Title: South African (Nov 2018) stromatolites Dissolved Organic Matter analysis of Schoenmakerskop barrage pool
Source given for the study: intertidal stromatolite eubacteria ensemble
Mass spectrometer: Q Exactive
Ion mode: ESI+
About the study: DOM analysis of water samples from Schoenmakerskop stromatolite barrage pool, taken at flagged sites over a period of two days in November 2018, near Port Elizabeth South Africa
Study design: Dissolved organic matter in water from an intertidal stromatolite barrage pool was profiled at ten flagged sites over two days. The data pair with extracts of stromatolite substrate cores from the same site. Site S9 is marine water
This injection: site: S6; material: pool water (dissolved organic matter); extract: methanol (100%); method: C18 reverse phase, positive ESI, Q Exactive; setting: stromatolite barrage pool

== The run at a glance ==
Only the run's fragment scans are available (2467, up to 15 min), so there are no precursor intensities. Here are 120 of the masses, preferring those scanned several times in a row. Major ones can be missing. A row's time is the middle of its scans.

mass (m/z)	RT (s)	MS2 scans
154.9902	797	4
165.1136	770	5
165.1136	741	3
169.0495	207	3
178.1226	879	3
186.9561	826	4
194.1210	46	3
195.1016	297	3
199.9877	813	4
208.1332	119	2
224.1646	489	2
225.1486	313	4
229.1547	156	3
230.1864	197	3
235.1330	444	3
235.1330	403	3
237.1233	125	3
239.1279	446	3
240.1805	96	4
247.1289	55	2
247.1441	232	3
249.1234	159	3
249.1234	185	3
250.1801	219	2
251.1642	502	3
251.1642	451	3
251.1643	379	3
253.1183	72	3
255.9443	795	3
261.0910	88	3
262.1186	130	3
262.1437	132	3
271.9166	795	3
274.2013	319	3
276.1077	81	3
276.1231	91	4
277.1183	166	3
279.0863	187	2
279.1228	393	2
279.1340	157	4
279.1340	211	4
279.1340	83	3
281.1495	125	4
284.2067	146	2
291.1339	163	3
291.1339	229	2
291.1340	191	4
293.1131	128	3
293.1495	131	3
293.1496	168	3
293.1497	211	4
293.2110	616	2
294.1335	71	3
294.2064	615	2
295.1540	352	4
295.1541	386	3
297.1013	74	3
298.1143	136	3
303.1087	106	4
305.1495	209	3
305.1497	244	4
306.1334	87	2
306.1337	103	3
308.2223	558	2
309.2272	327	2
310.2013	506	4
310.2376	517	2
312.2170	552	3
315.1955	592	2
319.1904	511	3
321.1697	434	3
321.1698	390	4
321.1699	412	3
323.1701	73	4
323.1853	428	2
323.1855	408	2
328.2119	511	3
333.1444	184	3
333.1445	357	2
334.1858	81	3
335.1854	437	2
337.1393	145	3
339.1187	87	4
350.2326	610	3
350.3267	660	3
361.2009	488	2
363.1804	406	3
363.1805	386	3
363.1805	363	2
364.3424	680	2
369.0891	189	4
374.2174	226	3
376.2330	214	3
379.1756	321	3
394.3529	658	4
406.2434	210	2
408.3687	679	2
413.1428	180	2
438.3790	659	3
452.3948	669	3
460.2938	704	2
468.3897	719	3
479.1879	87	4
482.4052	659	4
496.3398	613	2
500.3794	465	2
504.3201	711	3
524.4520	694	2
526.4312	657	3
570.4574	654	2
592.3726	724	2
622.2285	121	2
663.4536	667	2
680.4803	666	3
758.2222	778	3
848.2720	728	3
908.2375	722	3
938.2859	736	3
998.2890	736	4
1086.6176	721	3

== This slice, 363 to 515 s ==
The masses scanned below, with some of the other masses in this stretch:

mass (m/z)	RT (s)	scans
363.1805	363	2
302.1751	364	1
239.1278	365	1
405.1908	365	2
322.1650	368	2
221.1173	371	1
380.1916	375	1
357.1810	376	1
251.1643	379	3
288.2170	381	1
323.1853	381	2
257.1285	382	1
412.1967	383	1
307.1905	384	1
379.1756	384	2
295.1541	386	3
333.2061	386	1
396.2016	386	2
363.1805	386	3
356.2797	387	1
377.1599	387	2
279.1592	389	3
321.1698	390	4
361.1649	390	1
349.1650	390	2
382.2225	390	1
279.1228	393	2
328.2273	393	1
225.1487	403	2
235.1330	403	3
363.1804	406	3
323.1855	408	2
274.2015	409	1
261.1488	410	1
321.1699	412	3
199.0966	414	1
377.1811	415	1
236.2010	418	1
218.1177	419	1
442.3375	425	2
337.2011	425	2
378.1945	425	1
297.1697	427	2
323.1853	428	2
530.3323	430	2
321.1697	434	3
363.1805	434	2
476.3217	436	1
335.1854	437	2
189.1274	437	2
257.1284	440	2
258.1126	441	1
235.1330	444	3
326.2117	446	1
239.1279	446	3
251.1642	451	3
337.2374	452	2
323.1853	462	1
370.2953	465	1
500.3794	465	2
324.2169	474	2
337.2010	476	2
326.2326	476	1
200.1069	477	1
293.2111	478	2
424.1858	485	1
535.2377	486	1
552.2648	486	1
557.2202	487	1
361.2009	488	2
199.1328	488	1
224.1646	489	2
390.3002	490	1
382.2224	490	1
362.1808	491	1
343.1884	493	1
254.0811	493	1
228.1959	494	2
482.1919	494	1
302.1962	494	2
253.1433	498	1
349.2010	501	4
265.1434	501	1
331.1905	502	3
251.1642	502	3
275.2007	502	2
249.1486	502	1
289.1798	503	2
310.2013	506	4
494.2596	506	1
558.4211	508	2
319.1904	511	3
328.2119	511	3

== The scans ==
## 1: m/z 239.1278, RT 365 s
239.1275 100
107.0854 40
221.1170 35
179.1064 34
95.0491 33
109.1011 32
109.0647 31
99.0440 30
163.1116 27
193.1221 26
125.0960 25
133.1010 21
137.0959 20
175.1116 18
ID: Mass differences fit H2O to 221.1170, CH2O2 to 193.1221, C2H4O2 to 179.1064, C5H8O4 to 107.0854. Composition C13H19O4+; not identified further. A better scan would help confirm this.
Structure candidates for C13H18O4 [M+H]+, most likely first:
  0.13 CC12C=CC3(OO1)C(C)(C)CCC(=O)C3(C)O2
  0.87 other

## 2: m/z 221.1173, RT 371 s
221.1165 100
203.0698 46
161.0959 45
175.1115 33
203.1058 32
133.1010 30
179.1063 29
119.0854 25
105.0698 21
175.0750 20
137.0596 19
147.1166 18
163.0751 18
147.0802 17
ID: Mass differences fit H2O to 203.1058, C2H2O to 179.1063, CH2O2 to 175.1115, C2H4O2 to 161.0959. Composition C13H17O3+; not identified further.

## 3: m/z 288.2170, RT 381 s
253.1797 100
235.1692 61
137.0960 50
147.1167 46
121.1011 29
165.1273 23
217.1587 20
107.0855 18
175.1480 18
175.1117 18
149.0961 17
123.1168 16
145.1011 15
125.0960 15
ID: Composition C15H30NO4+; not identified further.

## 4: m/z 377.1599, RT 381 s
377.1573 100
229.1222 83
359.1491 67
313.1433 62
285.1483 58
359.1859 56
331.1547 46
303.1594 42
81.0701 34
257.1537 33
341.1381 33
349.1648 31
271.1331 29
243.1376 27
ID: Composition C20H25O7+; not identified further.

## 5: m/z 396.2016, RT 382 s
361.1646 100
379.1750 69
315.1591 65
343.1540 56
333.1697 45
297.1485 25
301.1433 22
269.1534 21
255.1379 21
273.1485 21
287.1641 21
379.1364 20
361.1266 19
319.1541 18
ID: Likely formula C20H26O7 ([M+NH4]+, ion C20H30NO7+).

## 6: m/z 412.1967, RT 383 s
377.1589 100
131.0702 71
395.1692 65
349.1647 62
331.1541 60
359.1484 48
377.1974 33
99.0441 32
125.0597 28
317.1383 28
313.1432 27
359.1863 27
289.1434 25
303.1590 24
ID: Mass differences fit NH3 to 395.1692, H2O + NH3 to 377.1589. Likely formula C20H26O8 ([M+NH4]+, ion C20H30NO8+). A better scan would help confirm this.

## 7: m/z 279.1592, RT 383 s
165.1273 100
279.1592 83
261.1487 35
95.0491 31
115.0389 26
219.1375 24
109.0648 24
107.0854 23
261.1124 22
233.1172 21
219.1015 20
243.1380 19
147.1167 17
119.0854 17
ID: Composition C16H23O4+; not identified further.

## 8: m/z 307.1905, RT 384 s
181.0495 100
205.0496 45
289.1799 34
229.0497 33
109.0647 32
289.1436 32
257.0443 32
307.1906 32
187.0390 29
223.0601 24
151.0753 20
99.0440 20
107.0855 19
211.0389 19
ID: Composition C18H27O4+; not identified further.

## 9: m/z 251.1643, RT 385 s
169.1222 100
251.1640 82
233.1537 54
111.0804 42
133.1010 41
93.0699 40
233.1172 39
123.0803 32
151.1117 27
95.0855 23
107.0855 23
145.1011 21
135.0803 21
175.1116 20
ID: Composition C15H23O3+; not identified further.

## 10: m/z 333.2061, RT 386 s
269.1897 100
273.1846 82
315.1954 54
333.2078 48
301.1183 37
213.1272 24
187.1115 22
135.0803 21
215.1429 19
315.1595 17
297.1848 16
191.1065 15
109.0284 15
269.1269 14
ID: Composition C20H29O4+; not identified further.

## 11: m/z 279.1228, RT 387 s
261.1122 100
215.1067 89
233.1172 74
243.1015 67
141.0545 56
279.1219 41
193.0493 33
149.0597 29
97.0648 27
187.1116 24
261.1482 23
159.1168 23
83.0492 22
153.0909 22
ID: Composition C15H19O5+; not identified further.

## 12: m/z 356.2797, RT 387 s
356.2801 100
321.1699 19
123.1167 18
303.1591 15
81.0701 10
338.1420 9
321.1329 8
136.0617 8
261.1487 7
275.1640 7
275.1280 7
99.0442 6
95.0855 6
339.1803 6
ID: Tentative composition C20H38NO4+. The call may need more than this one scan.

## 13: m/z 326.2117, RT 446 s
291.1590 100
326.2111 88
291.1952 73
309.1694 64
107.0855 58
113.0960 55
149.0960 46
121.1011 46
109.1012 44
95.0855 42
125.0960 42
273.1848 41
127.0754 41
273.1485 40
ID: Composition C21H28NO2+; not identified further. A better scan would help confirm this.

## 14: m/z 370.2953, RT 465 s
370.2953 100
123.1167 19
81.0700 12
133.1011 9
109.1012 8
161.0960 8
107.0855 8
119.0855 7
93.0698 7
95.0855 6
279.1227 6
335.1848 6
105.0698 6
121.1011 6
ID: Tentative composition C21H40NO4+.

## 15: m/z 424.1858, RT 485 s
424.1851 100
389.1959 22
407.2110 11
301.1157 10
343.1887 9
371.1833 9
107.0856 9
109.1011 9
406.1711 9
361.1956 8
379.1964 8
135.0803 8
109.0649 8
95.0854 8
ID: By mass alone: 109.1011 C8H13+, 109.0649 C7H9O+, 107.0856 C8H11+, 95.0854 C7H11+. Formula: undetermined. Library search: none.

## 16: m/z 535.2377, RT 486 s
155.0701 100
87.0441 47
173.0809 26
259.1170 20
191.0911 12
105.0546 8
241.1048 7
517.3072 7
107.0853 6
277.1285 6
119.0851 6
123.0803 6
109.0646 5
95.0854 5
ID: Likely CC(O)CC(=O)OC(C)CC(=O)OC(C)CC(=O)OC(C)CC(=O)OC(C)CC(=O)OC(C)CC(=O)O (C24H38O13, [M+H]+). Class: Carboxylic acids and derivatives.
Structure candidates for C24H38O13 [M+H]+, most likely first:
  0.72 CC(O)CC(=O)OC(C)CC(=O)OC(C)CC(=O)OC(C)CC(=O)OC(C)CC(=O)OC(C)CC(=O)O
  0.28 other

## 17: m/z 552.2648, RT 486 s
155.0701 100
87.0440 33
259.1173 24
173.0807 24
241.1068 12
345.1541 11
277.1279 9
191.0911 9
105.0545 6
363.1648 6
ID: Elutes with scan 16, and the two masses fit one molecule, C24H38O13, as [M+H]+ there and [M+NH4]+ here. Likely CC(O)CC(=O)OC(C)CC(=O)OC(C)CC(=O)OC(C)CC(=O)OC(C)CC(=O)OC(C)CC(=O)O (C24H38O13, [M+NH4]+). Class: Carboxylic acids and derivatives.
Structure candidates for C24H38O13 [M+NH4]+, most likely first:
  0.76 CC(O)CC(=O)OC(C)CC(=O)OC(C)CC(=O)OC(C)CC(=O)OC(C)CC(=O)OC(C)CC(=O)O
  0.24 other

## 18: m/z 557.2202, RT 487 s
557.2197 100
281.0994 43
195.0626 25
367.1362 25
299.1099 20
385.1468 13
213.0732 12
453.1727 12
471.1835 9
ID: Comes out with scan 16, and the two masses fit one molecule, C24H38O13, as [M+H]+ there and [M+Na]+ here. Likely CC(O)CC(=O)OC(C)CC(=O)OC(C)CC(=O)OC(C)CC(=O)OC(C)CC(=O)OC(C)CC(=O)O (C24H38O13, [M+Na]+). Class: Carboxylic acids and derivatives.
Structure candidates for C24H38O13 [M+Na]+, most likely first:
  0.79 CC(O)CC(=O)OC(C)CC(=O)OC(C)CC(=O)OC(C)CC(=O)OC(C)CC(=O)OC(C)CC(=O)O
  0.21 other

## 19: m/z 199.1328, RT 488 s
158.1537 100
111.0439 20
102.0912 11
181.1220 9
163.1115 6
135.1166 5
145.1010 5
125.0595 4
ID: Likely formula C11H18O3 ([M+H]+, ion C11H19O3+). Much of the strong signal is not assigned to this ion.

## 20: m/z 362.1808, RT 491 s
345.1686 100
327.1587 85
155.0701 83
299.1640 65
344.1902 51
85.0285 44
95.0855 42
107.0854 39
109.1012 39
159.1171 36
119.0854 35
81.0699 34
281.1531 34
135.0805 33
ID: Tentative composition C16H28NO8+.

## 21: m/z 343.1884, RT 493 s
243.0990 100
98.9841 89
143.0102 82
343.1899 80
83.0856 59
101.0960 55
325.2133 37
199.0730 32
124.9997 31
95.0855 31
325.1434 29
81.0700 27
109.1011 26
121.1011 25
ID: By mass alone: 109.1011 C8H13+, 101.0960 C6H13O+, 95.0855 C7H11+, 83.0856 C6H11+, 81.0700 C6H9+. Candidate ion formulas, none certain: C14H32O7P+, score 0.52. Top candidate: [M+H]+ of C14H31O7P. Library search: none.

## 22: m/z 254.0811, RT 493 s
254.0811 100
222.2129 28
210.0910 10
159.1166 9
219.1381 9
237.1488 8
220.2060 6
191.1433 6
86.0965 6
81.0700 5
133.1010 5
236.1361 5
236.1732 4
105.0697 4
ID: Mass differences fit CO2 to 210.0910. Tentative composition C15H12NO3+. A better scan would help confirm this.

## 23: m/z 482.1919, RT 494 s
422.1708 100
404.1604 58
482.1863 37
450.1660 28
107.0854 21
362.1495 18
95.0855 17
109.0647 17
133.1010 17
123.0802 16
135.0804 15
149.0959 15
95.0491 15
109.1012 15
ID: Mass differences fit CH4O to 450.1660, C2H4O2 to 422.1708. Likely formula C25H27N3O7 ([M+H]+, ion C25H28N3O7+).

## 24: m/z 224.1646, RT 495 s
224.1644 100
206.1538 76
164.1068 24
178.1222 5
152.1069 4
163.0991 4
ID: Likely formula C13H21NO2 ([M+H]+, ion C13H22NO2+).

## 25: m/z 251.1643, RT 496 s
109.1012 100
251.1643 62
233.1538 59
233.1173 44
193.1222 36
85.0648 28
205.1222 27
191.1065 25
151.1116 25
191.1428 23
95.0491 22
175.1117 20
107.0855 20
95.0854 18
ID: Composition C15H23O3+; not identified further.

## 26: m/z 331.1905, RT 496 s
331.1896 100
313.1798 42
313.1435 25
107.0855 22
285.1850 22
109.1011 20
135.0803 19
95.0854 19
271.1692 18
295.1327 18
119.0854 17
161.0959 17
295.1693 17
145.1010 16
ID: Composition C20H27O4+; not identified further.

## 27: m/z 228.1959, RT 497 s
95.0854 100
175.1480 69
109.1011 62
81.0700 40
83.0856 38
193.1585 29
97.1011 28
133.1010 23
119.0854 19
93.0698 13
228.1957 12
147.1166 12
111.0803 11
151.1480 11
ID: Composition C13H26NO2+; not identified further. Class: Fatty Acyls.

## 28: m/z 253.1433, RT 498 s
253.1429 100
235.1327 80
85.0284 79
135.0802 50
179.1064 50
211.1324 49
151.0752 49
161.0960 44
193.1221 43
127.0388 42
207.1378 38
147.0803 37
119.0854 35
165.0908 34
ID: Formula only (level 4): ion C14H21O4+; adduct uncertain.

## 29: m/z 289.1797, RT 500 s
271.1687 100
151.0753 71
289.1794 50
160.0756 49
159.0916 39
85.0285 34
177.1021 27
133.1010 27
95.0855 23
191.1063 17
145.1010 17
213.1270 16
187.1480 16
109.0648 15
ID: Composition C18H25O3+; not identified further.

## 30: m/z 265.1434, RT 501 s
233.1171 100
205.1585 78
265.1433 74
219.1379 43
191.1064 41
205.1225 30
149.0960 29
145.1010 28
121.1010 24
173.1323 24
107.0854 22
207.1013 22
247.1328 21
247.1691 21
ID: Composition C15H21O4+; not identified further.

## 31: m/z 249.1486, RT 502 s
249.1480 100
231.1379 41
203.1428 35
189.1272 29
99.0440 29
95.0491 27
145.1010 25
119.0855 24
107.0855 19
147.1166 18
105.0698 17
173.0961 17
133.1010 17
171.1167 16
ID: Likely formula C15H20O3 ([M+H]+, ion C15H21O3+).

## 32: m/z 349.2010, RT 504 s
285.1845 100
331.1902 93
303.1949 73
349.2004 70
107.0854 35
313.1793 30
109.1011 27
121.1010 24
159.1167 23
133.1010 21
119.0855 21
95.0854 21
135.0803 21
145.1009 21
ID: Likely formula C20H28O5 ([M+H]+, ion C20H29O5+).

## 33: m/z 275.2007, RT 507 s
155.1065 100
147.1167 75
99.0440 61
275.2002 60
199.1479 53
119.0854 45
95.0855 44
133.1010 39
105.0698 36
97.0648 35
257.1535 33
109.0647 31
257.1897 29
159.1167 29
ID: Composition C18H27O2+; not identified further.

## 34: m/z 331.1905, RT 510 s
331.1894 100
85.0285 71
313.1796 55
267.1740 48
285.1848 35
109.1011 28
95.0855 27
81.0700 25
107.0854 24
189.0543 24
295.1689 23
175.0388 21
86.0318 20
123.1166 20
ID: Composition C20H27O4+; not identified further.

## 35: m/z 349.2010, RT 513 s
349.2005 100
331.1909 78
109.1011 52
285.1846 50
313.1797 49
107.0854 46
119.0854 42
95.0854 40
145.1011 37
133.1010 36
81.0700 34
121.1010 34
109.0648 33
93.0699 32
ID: Likely formula C20H28O5 ([M+H]+, ion C20H29O5+).

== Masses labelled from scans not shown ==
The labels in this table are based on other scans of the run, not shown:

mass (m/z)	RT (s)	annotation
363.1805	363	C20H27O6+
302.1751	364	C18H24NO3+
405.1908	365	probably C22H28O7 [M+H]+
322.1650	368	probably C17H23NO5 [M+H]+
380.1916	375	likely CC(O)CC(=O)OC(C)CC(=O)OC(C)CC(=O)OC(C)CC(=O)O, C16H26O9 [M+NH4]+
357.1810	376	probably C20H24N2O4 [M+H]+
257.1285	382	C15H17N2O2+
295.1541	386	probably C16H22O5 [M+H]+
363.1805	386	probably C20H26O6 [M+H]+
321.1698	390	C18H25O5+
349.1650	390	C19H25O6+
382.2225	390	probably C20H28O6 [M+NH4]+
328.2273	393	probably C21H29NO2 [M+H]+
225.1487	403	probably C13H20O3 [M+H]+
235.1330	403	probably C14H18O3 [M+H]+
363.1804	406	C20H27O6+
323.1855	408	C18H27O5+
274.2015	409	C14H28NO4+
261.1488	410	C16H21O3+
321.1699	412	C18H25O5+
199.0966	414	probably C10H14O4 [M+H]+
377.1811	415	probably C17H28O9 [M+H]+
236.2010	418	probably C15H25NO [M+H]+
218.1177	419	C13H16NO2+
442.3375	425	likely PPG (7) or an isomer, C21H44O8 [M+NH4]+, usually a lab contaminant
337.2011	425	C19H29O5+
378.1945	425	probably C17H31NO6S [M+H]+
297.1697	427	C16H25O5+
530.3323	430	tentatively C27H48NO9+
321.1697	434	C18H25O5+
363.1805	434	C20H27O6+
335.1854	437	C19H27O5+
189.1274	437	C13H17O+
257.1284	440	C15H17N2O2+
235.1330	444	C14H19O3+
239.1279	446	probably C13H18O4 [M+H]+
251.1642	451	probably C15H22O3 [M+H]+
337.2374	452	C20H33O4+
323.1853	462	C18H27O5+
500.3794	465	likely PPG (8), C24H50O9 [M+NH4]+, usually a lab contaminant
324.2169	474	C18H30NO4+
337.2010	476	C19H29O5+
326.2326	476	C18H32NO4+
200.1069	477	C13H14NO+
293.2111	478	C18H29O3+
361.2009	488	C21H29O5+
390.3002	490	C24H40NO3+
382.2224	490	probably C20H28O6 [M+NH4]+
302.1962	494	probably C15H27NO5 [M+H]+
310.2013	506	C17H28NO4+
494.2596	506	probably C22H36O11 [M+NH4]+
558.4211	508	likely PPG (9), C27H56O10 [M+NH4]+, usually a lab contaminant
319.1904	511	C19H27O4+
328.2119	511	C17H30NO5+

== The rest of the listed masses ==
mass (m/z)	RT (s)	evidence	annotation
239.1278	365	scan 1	probably C13H19O4+
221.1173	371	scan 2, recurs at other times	C13H17O3+ (perhaps background, or a peak's tail)
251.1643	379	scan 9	C15H23O3+
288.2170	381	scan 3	C15H30NO4+
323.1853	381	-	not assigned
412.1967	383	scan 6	probably C20H26O8 [M+NH4]+
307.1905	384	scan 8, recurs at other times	C18H27O4+ (perhaps background, or a peak's tail)
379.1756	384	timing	probably [M+H]+ of the molecule that gives 396.2016 (C20H26O7)
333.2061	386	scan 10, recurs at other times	C20H29O4+ (perhaps background, or a peak's tail)
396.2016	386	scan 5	probably C20H26O7 [M+NH4]+
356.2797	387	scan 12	tentatively C20H38NO4+
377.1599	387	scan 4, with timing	probably [M+H-H2O]+ of the molecule that gives 412.1967 (C20H26O8)
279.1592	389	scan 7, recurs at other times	C16H23O4+ (perhaps background, or a peak's tail)
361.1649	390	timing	probably [M+H-H2O]+ of the molecule that gives 396.2016 (C20H26O7)
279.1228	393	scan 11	C15H19O5+
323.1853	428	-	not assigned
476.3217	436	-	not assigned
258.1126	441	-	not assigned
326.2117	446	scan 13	probably C21H28NO2+
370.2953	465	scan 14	tentatively C21H40NO4+
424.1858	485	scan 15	not assigned
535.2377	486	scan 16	likely CC(O)CC(=O)OC(C)CC(=O)OC(C)CC(=O)OC(C)CC(=O)OC(C)CC(=O)OC(C)CC(=O)O, C24H38O13 [M+H]+, usually a lab contaminant
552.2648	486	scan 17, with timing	probably [M+NH4]+ of the molecule that gives 535.2377 (C24H38O13), usually a lab contaminant
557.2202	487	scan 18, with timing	probably [M+Na]+ of the molecule that gives 535.2377 (C24H38O13), usually a lab contaminant
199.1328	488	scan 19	probably C11H18O3 [M+H]+ (the spectrum may be mixed)
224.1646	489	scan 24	probably C13H21NO2 [M+H]+
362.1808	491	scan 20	tentatively C16H28NO8+
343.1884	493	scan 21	not assigned
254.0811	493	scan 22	tentatively C15H12NO3+
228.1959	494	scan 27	C13H26NO2+
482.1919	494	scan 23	probably C25H27N3O7 [M+H]+
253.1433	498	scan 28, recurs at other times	C14H21O4+ (perhaps background, or a peak's tail)
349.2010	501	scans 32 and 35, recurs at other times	probably C20H28O5 [M+H]+ (perhaps background, or a peak's tail)
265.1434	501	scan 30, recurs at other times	C15H21O4+ (perhaps background, or a peak's tail)
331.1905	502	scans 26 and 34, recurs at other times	C20H27O4+ (perhaps background, or a peak's tail)
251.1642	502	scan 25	C15H23O3+
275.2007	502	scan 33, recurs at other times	C18H27O2+ (perhaps background, or a peak's tail)
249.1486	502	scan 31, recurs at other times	probably C15H20O3 [M+H]+ (perhaps background, or a peak's tail)
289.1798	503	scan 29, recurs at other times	C18H25O3+ (perhaps background, or a peak's tail)

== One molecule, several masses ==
- At 383 s, 2 masses probably come from one molecule, C20H26O8: 412.1967 [M+NH4]+ and 377.1599 [M+H-H2O]+.
- At 386 s, 3 masses probably come from one molecule, C20H26O7: 396.2016 [M+NH4]+, 379.1756 [M+H]+ and 361.1649 [M+H-H2O]+.
- At 486 s, 3 masses probably come from one molecule, likely CC(O)CC(=O)OC(C)CC(=O)OC(C)CC(=O)OC(C)CC(=O)OC(C)CC(=O)OC(C)CC(=O)O (C24H38O13), usually a lab contaminant: 535.2377 [M+H]+, 557.2202 [M+Na]+ and 552.2648 [M+NH4]+.